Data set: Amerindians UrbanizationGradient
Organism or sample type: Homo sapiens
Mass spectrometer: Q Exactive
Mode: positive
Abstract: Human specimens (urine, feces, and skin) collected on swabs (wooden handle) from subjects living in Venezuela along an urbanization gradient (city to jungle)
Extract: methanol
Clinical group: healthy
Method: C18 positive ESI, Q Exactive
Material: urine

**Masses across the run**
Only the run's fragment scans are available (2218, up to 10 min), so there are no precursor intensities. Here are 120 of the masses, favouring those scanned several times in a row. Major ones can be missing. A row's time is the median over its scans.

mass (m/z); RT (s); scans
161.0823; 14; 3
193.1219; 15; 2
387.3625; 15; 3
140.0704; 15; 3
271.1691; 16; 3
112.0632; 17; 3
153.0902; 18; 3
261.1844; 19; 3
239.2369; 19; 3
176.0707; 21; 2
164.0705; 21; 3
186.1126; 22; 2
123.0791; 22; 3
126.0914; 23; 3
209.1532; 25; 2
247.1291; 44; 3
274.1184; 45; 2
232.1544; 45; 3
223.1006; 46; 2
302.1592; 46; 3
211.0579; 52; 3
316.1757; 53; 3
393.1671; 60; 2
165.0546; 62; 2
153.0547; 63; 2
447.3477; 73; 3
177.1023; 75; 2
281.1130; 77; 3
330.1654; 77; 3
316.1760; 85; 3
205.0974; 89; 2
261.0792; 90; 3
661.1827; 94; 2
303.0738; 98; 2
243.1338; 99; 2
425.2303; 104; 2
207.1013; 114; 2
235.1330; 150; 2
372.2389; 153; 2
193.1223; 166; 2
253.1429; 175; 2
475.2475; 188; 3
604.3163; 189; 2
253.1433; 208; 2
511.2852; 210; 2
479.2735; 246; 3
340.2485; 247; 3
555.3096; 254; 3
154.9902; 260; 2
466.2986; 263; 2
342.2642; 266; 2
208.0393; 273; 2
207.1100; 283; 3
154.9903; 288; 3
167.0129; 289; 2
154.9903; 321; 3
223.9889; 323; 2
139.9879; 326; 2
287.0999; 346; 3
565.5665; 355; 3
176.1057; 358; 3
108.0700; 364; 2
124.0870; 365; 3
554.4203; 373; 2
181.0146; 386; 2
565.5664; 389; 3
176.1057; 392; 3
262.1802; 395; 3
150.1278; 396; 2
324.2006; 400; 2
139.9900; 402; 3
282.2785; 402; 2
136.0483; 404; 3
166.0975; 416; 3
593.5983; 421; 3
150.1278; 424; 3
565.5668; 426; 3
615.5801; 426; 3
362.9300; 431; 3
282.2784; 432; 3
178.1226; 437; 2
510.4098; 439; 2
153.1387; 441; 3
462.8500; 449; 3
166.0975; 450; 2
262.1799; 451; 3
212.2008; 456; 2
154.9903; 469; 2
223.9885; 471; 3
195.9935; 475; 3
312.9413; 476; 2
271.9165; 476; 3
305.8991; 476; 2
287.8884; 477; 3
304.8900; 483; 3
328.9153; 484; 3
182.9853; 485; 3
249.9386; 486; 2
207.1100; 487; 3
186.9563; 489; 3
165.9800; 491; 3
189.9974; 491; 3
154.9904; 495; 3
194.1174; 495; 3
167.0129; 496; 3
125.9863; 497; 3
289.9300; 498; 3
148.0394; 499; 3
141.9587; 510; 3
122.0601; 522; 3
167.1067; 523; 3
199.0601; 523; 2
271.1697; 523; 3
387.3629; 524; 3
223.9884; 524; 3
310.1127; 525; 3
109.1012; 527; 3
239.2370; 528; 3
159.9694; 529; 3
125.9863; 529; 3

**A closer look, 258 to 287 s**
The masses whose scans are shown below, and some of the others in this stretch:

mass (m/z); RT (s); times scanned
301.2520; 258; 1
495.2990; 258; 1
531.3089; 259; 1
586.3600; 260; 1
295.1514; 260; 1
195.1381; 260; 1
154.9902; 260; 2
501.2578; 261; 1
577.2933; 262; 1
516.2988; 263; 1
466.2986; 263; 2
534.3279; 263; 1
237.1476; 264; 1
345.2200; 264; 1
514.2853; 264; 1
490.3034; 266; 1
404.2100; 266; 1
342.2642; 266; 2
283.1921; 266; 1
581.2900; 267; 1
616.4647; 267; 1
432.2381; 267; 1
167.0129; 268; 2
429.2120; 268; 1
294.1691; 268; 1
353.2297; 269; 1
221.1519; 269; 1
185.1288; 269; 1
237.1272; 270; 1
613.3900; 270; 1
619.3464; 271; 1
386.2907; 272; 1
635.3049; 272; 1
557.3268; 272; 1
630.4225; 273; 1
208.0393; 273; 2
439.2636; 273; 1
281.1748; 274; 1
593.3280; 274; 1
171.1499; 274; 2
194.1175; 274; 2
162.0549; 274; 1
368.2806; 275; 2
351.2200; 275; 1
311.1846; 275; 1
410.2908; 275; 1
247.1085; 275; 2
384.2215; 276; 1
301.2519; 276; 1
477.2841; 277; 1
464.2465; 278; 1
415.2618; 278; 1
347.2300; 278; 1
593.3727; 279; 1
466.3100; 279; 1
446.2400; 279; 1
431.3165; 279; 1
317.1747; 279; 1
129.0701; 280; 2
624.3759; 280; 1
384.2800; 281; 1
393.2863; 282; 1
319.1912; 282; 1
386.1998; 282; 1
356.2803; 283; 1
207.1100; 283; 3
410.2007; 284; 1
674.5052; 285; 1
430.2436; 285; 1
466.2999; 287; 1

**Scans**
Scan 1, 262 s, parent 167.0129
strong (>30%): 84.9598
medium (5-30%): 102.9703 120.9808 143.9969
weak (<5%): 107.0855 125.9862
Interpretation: Likely inorganic or metal-containing ion.

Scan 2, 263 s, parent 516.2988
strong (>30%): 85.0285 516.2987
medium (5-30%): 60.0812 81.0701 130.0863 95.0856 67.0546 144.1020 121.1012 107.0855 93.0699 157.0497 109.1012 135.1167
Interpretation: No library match. Tentative formulas, best first: C26H46NO7S+, score 0.79. Top candidate: [M+H]+ of C26H45NO7S. Assuming C26H46NO7S+: assigned product ions: 157.0497 C7H9O4+, 144.1020 C7H14NO2+, 135.1167 C10H15+, 130.0863 C6H12NO2+, 121.1012 C9H13+, 109.1012 C8H13+, 107.0855 C8H11+, 95.0856 C7H11+, 93.0699 C7H9+, 85.0285 C4H5O2+, 81.0701 C6H9+, 67.0546 C5H7+, 60.0812 C3H10N+.

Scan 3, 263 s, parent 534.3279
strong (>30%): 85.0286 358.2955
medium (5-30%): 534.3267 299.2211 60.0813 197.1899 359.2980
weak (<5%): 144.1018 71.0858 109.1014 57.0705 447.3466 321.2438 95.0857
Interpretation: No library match. No formula scored well. Precursor loses C6H8O6 to 358.2955. By mass alone: 85.0286 C4H5O2+, 60.0813 C3H10N+. Commonly read as 85.0286 (the acylcarnitine marker), though other structures fit.

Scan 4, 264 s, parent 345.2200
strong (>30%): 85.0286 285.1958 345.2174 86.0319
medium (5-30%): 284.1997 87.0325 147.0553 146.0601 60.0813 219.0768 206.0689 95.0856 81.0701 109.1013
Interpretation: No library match. No formula scored well. By mass alone: 109.1013 C8H13+, 95.0856 C7H11+, 85.0286 C4H5O2+, 81.0701 C6H9+, 60.0813 C3H10N+. Commonly read as 85.0286 (the acylcarnitine marker), though other structures fit.

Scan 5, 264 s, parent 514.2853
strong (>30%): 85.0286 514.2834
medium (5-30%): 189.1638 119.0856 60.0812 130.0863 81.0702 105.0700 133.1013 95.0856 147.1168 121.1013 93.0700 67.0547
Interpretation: Tentative composition C22H44NO12+. The call may need more than this one scan.
Peak formulas, by exact mass: m/z 67.0547 C5H7+; m/z 81.0702 C6H9+; m/z 85.0286 C4H5O2+; m/z 93.0700 C7H9+; m/z 95.0856 C7H11+; m/z 105.0700 C8H9+; m/z 119.0856 C9H11+; m/z 121.1013 C9H13+; m/z 133.1013 C10H13+; m/z 147.1168 C11H15+; m/z 189.1638 C14H21+; m/z 514.2834 C22H44NO12+ (precursor)

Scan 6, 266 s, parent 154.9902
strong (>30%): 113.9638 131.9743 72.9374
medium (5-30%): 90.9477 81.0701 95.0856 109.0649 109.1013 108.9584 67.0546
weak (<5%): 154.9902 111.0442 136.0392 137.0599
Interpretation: Likely inorganic or metal-containing ion.

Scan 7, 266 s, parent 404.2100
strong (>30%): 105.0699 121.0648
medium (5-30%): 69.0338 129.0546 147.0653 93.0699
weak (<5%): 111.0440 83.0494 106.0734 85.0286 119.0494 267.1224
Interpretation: Tentative composition C19H34NO6S+. This ion alone may not settle the call.
Peak formulas, by exact mass: m/z 69.0338 C4H5O+; m/z 93.0699 C7H9+; m/z 105.0699 C8H9+; m/z 121.0648 C8H9O+; m/z 129.0546 C6H9O3+; m/z 147.0653 C6H11O4+

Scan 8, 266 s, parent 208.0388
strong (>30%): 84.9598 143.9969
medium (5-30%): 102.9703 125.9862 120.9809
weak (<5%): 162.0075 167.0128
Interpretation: Probably not a sample metabolite as such: calcium adduct ion, CaC7H10N3O2+.

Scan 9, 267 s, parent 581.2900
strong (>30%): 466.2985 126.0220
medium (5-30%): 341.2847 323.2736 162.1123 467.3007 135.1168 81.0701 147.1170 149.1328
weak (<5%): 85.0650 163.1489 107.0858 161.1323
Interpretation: Likely taurolithocholate sulfate, CC(CCC(=O)NCCS(=O)(=O)O)C1CCC2C3CCC4CC(OS(=O)(=O)O)CCC4(C)C3CCC12C (C26H45NO8S2, [M+NH4]+).
Ranked candidates for C26H45NO8S2 [M+NH4]+: taurolithocholate sulfate, CC(CCC(=O)NCCS(=O)(=O)O)C1CCC2C3CCC4CC(OS(=O)(=O)O)CCC4(C)C3CCC12C: 75%; something else: 25%
Peak formulas, by exact mass: m/z 81.0701 C6H9+; m/z 85.0650 C5H9O+; m/z 107.0858 C8H11+; m/z 126.0220 C2H8NO3S+; m/z 135.1168 C10H15+; m/z 147.1170 C11H15+; m/z 149.1328 C11H17+; m/z 162.1123 C7H16NO3+; m/z 163.1489 C12H19+; m/z 323.2736 C24H35+; m/z 341.2847 C24H37O+

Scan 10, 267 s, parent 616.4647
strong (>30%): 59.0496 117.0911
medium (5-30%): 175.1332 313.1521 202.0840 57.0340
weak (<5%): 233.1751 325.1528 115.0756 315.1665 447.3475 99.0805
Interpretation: [M+NH4]+ of C30H62O11; best candidate, uncertain: PPG (10), CC(O)COC(C)COC(C)COC(C)COC(C)COC(C)COC(C)COC(C)COC(C)COC(C)CO. Class: Organooxygen compounds.
Ranked candidates for C30H62O11 [M+NH4]+: PPG (10), CC(O)COC(C)COC(C)COC(C)COC(C)COC(C)COC(C)COC(C)COC(C)COC(C)CO: 65%; CC(O)COC(C)COC(C)COC(C)COC(C)COCC(C)OCC(C)OCC(C)OCC(C)OCC(C)O: 9%; something else: 26%
Peak formulas, by exact mass: m/z 57.0340 C3H5O+; m/z 59.0496 C3H7O+; m/z 117.0911 C6H13O2+; m/z 175.1332 C9H19O3+; m/z 233.1751 C12H25O4+

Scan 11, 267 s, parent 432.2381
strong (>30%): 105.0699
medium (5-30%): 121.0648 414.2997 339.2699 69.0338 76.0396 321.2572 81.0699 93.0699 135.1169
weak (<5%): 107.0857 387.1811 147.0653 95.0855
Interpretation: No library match. Tentative formulas, best first: C24H34NO6+, score 0.65. Assuming C24H34NO6+: peaks explained: 387.1811 C22H27O6+, 135.1169 C10H15+, 121.0648 C8H9O+, 107.0857 C8H11+, 105.0699 C8H9+, 93.0699 C7H9+, 81.0699 C6H9+, 69.0338 C4H5O+.

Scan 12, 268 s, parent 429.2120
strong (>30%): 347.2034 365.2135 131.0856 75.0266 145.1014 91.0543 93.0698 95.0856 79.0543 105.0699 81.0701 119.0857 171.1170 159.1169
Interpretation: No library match. Tentative formulas, best first: C22H37O4S2+, score 0.12. By mass alone: 171.1170 C13H15+, 159.1169 C12H15+, 145.1014 C11H13+, 131.0856 C10H11+, 119.0857 C9H11+, 105.0699 C8H9+, 95.0856 C7H11+, 93.0698 C7H9+, 91.0543 C7H7+, 81.0701 C6H9+, 79.0543 C6H7+. Commonly read as 91.0543 (benzyl or tropylium), though other structures fit.

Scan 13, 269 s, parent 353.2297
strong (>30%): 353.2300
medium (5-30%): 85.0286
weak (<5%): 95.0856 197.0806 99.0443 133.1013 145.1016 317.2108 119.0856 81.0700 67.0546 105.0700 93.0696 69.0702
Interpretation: Ion C18H34NaO5+, likely [M+Na]+ of C18H34O5; structure open. This scan alone may not settle the call.
Peak formulas, by exact mass: m/z 67.0546 C5H7+; m/z 69.0702 C5H9+; m/z 81.0700 C6H9+; m/z 85.0286 C4H5O2+; m/z 93.0696 C7H9+; m/z 95.0856 C7H11+; m/z 99.0443 C5H7O2+; m/z 105.0700 C8H9+; m/z 119.0856 C9H11+; m/z 133.1013 C10H13+; m/z 145.1016 C11H13+; m/z 353.2300 C18H34NaO5+ (precursor)

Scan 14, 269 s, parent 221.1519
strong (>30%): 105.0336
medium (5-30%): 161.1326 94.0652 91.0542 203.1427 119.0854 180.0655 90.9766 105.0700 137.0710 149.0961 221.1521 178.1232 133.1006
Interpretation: Ion C14H21O2+, likely [M+H]+ of C14H20O2; structure open.
Peak formulas, by exact mass: m/z 91.0542 C7H7+; m/z 105.0336 C7H5O+; m/z 105.0700 C8H9+; m/z 119.0854 C9H11+; m/z 133.1006 C10H13+ (loss of C4H8O2); m/z 149.0961 C10H13O+ (loss of C4H8O); m/z 161.1326 C12H17+ (loss of C2H4O2); m/z 203.1427 C14H19O+ (loss of H2O); m/z 221.1521 C14H21O2+ (precursor)

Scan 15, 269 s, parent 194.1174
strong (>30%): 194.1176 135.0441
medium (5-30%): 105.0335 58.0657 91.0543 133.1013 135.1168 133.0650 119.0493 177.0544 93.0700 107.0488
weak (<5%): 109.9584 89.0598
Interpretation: Tentative composition C11H16NO2+.
Peak formulas, by exact mass: m/z 58.0657 C3H8N+; m/z 91.0543 C7H7+; m/z 93.0700 C7H9+; m/z 105.0335 C7H5O+ (loss of C4H11NO); m/z 107.0488 C7H7O+ (loss of C4H9NO); m/z 119.0493 C8H7O+ (loss of C3H9NO); m/z 133.0650 C9H9O+ (loss of C2H7NO); m/z 133.1013 C10H13+ (loss of CH3NO2); m/z 135.0441 C8H7O2+ (loss of C3H9N); m/z 135.1168 C10H15+ (loss of CHNO2); m/z 194.1176 C11H16NO2+ (precursor)

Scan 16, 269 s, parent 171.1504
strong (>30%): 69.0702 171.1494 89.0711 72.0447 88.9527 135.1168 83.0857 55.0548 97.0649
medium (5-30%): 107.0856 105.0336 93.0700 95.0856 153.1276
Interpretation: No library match. No formula scored well. By mass alone: 97.0649 C6H9O+, 95.0856 C7H11+, 89.0711 C3H9N2O+, 83.0857 C6H11+, 72.0447 C3H6NO+, 69.0702 C5H9+, 55.0548 C4H7+.

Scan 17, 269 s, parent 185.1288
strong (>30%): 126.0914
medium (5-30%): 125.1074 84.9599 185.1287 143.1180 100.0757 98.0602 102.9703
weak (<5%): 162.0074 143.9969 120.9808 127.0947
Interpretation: [M+H]+ of C9H16N2O2; best candidate, uncertain: N-[3-(2-oxopyrrolidin-1-yl)propyl]acetamide, CC(=O)NCCCN1CCCC1=O.
Ranked candidates for C9H16N2O2 [M+H]+: N-[3-(2-oxopyrrolidin-1-yl)propyl]acetamide, CC(=O)NCCCN1CCCC1=O: 50%; something else: 50%
Peak formulas, by exact mass: m/z 98.0602 C5H8NO+ (loss of C4H9NO); m/z 100.0757 C5H10NO+ (loss of C4H7NO); m/z 125.1074 C7H13N2+ (loss of C2H4O2); m/z 126.0914 C7H12NO+ (loss of C2H5NO); m/z 143.1180 C7H15N2O+ (loss of C2H2O); m/z 185.1287 C9H17N2O2+ (precursor)

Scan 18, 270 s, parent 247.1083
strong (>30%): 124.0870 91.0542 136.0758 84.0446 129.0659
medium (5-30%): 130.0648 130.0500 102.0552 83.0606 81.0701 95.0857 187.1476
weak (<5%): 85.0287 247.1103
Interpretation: Likely Antineoplaston A10, O=C1CCC(NC(=O)Cc2ccccc2)C(=O)N1 (C13H14N2O3, [M+H]+). Class: Carboxylic acids and derivatives.
Ranked candidates: Antineoplaston A10, O=C1CCC(NC(=O)Cc2ccccc2)C(=O)N1 as [M+H]+: 77%; Phenylacetylglutamine, NC(=O)CCC(NC(=O)Cc1ccccc1)C(=O)O as [M+H-H2O]+: 14%; something else: 9%
Peak formulas, by exact mass: m/z 81.0701 C6H9+; m/z 83.0606 C4H7N2+; m/z 84.0446 C4H6NO+; m/z 91.0542 C7H7+ benzyl/tropylium; m/z 95.0857 C7H11+; m/z 102.0552 C4H8NO2+; m/z 129.0659 C5H9N2O2+; m/z 130.0500 C5H8NO3+; m/z 130.0648 C9H8N+; m/z 136.0758 C8H10NO+; m/z 247.1103 C13H15N2O3+ (precursor)

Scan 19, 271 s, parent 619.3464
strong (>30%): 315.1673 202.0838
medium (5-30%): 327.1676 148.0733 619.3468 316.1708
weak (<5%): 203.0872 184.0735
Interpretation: Likely Stercobilinogen, CCC1C(=O)NC(Cc2[nH]c(Cc3[nH]c(CC4NC(=O)C(C)C4CC)c(C)c3CCC(=O)O)c(CCC(=O)O)c2C)C1C (C33H48N4O6, [M+Na]+).
Ranked candidates for C33H48N4O6 [M+Na]+: Stercobilinogen, CCC1C(=O)NC(Cc2[nH]c(Cc3[nH]c(CC4NC(=O)C(C)C4CC)c(C)c3CCC(=O)O)c(CCC(=O)O)c2C)C1C: 77%; something else: 23%
Peak formulas, by exact mass: m/z 148.0733 C7H11NNaO+; m/z 202.0838 C10H13NNaO2+; m/z 619.3468 C33H48N4NaO6+ (precursor)

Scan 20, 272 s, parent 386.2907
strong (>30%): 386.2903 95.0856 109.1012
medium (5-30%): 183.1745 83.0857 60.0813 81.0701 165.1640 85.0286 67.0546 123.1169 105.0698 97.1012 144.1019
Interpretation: Ion C21H40NO5+, likely [M+H]+ of C21H39NO5; structure open.
Peak formulas, by exact mass: m/z 60.0813 C3H10N+; m/z 67.0546 C5H7+; m/z 81.0701 C6H9+; m/z 83.0857 C6H11+; m/z 85.0286 C4H5O2+; m/z 95.0856 C7H11+; m/z 97.1012 C7H13+; m/z 105.0698 C8H9+; m/z 109.1012 C8H13+; m/z 123.1169 C9H15+; m/z 144.1019 C7H14NO2+; m/z 165.1640 C12H21+; m/z 183.1745 C12H23O+; m/z 386.2903 C21H40NO5+ (precursor)

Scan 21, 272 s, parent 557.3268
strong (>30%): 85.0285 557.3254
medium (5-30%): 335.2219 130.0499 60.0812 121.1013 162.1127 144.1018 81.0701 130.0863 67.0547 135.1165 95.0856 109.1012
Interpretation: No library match. No formula scored well. By mass alone: 162.1127 C7H16NO3+, 135.1165 C10H15+, 130.0499 C5H8NO3+, 121.1013 C9H13+, 109.1012 C8H13+, 95.0856 C7H11+, 85.0285 C4H5O2+, 81.0701 C6H9+, 67.0547 C5H7+, 60.0812 C3H10N+. Commonly read as 85.0285 (the acylcarnitine marker), though other structures fit.

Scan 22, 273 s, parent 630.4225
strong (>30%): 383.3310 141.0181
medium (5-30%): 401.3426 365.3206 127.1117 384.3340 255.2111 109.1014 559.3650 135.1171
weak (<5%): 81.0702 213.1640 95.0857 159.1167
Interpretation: Ion C33H60NO10+, likely [M+NH4]+ of C33H56O10; structure open.

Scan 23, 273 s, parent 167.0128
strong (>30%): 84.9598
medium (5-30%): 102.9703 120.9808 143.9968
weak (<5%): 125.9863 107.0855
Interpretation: Likely inorganic or metal-containing ion.

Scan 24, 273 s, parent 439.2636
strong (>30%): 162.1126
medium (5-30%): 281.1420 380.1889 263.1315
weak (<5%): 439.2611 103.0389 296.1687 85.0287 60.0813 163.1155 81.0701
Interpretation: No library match. No formula scored well. Precursor loses C3H9N to 380.1889. By mass alone: 162.1126 C7H16NO3+.

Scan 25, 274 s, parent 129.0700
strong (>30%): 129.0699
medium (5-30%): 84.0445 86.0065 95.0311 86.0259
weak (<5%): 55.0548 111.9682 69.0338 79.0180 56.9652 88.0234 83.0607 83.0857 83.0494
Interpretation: Tentative composition C10H9+.

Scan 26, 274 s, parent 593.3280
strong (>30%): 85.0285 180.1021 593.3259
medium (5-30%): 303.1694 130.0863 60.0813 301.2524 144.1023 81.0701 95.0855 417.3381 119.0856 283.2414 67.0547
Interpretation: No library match. No formula scored well. By mass alone: 144.1023 C7H14NO2+, 119.0856 C9H11+, 95.0855 C7H11+, 85.0285 C4H5O2+, 81.0701 C6H9+, 67.0547 C5H7+, 60.0813 C3H10N+. Commonly read as 85.0285 (the acylcarnitine marker), though other structures fit.

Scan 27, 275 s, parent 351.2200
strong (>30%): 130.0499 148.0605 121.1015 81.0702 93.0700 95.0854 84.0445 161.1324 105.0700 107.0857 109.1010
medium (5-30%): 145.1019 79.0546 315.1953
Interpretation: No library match. No formula scored well. By mass alone: 161.1324 C12H17+, 145.1019 C11H13+, 130.0499 C5H8NO3+, 121.1015 C9H13+, 109.1010 C8H13+, 107.0857 C8H11+, 105.0700 C8H9+, 95.0854 C7H11+, 93.0700 C7H9+, 84.0445 C4H6NO+, 81.0702 C6H9+, 79.0546 C6H7+. Commonly read as 84.0445 (glutamate or glutamine fragment), though other structures fit.

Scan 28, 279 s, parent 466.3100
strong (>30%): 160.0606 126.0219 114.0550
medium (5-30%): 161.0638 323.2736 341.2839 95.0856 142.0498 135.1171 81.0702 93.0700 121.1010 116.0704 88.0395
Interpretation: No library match. No formula scored well. By mass alone: 142.0498 C6H8NO3+, 135.1171 C10H15+, 121.1010 C9H13+, 116.0704 C5H10NO2+, 114.0550 C5H8NO2+, 95.0856 C7H11+, 93.0700 C7H9+, 88.0395 C3H6NO2+, 81.0702 C6H9+.

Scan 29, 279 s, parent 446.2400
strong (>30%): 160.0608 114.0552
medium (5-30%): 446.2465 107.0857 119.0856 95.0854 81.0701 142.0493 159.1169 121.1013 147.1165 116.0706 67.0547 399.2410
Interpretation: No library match. No formula scored well. By mass alone: 159.1169 C12H15+, 147.1165 C11H15+, 142.0493 C6H8NO3+, 121.1013 C9H13+, 119.0856 C9H11+, 116.0706 C5H10NO2+, 114.0552 C5H8NO2+, 107.0857 C8H11+, 95.0854 C7H11+, 81.0701 C6H9+, 67.0547 C5H7+.

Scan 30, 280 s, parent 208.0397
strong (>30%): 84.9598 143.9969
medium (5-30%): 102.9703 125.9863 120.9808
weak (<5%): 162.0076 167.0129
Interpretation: Probably not a sample metabolite as such: calcium adduct ion, CaC7H10N3O2+.

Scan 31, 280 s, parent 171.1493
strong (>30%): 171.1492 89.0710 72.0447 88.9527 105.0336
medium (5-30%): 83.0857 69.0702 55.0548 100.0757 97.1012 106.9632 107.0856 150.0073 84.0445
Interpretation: Ion C9H19N2O+, likely [M+H]+ of C9H18N2O; structure open.
Peak formulas, by exact mass: m/z 55.0548 C4H7+; m/z 69.0702 C5H9+; m/z 72.0447 C3H6NO+ (loss of C6H13N); m/z 83.0857 C6H11+ (loss of C3H8N2O); m/z 84.0445 C4H6NO+ (loss of C5H13N); m/z 89.0710 C3H9N2O+ (loss of C6H10); m/z 97.1012 C7H13+ (loss of C2H6N2O); m/z 100.0757 C5H10NO+ (loss of C4H9N); m/z 107.0856 C8H11+; m/z 171.1492 C9H19N2O+ (precursor)

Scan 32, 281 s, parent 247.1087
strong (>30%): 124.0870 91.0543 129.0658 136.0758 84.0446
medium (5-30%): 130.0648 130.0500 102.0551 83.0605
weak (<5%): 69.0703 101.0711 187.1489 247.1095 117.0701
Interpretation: Likely Antineoplaston A10, O=C1CCC(NC(=O)Cc2ccccc2)C(=O)N1 (C13H14N2O3, [M+H]+). Class: Carboxylic acids and derivatives.
Ranked candidates: Antineoplaston A10, O=C1CCC(NC(=O)Cc2ccccc2)C(=O)N1 as [M+H]+: 77%; Phenylacetylglutamine, NC(=O)CCC(NC(=O)Cc1ccccc1)C(=O)O as [M+H-H2O]+: 14%; something else: 9%
Peak formulas, by exact mass: m/z 83.0605 C4H7N2+; m/z 84.0446 C4H6NO+; m/z 91.0543 C7H7+ benzyl/tropylium; m/z 102.0551 C4H8NO2+; m/z 129.0658 C5H9N2O2+; m/z 130.0500 C5H8NO3+; m/z 130.0648 C9H8N+; m/z 136.0758 C8H10NO+; m/z 247.1095 C13H15N2O3+ (precursor)

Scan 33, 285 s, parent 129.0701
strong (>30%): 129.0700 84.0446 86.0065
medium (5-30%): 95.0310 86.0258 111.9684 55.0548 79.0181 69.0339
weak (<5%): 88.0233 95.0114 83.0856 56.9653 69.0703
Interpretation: Tentative composition C10H9+.

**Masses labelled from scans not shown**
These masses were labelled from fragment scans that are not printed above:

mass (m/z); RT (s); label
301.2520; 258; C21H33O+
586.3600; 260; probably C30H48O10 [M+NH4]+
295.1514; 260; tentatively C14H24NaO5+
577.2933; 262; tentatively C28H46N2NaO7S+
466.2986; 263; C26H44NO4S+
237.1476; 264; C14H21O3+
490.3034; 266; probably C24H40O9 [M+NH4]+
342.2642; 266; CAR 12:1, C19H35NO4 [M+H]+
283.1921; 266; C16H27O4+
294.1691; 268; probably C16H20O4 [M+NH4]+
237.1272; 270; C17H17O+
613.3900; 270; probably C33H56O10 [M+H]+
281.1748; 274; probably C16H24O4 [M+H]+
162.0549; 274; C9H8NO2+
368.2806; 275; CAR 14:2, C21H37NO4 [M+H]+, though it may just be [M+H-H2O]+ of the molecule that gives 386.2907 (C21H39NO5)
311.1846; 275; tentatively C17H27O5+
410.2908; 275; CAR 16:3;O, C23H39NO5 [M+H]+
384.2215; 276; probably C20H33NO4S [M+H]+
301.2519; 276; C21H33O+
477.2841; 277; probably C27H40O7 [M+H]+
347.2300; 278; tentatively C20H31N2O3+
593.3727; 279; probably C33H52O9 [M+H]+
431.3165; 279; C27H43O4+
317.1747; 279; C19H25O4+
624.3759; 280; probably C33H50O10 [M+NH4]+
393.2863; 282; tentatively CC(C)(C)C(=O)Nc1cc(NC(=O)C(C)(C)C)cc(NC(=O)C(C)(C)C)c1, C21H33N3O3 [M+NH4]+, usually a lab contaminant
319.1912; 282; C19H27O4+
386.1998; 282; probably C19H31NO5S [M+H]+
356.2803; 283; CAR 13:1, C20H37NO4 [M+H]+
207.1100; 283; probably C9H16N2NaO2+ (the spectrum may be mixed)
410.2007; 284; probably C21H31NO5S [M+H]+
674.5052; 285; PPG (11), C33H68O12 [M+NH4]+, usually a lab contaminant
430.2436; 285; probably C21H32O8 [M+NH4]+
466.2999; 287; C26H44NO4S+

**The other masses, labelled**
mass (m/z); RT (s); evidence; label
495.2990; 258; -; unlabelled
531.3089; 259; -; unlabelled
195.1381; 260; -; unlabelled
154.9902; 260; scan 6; probably an inorganic or metal-containing ion
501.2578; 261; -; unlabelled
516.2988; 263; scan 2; unlabelled
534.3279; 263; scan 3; unlabelled
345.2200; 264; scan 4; unlabelled
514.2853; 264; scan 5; tentatively C22H44NO12+
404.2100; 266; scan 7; tentatively C19H34NO6S+
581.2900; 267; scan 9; likely taurolithocholate sulfate, C26H45NO8S2 [M+NH4]+
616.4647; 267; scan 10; tentatively PPG (10), C30H62O11 [M+NH4]+, usually a lab contaminant
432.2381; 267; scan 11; unlabelled
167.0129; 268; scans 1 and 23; probably an inorganic or metal-containing ion
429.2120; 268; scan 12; unlabelled
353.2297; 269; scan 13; probably C18H34O5 [M+Na]+
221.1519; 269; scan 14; probably C14H20O2 [M+H]+
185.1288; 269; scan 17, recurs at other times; tentatively N-[3-(2-oxopyrrolidin-1-yl)propyl]acetamide, C9H16N2O2 [M+H]+ (perhaps background, or a peak's tail)
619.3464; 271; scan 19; likely Stercobilinogen, C33H48N4O6 [M+Na]+
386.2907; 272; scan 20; probably C21H39NO5 [M+H]+
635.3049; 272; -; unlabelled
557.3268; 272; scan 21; unlabelled
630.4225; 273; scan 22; probably C33H56O10 [M+NH4]+
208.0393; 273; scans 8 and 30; probably a calcium adduct ion
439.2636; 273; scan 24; unlabelled
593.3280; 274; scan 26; unlabelled
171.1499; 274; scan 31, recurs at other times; probably C9H18N2O [M+H]+ (perhaps background, or a peak's tail)
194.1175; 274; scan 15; tentatively C11H16NO2+
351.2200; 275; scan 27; unlabelled
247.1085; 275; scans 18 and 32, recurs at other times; likely Antineoplaston A10, C13H14N2O3 [M+H]+ (perhaps background, or a peak's tail)
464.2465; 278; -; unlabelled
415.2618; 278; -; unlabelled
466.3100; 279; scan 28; unlabelled
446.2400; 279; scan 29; unlabelled
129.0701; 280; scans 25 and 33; tentatively C10H9+
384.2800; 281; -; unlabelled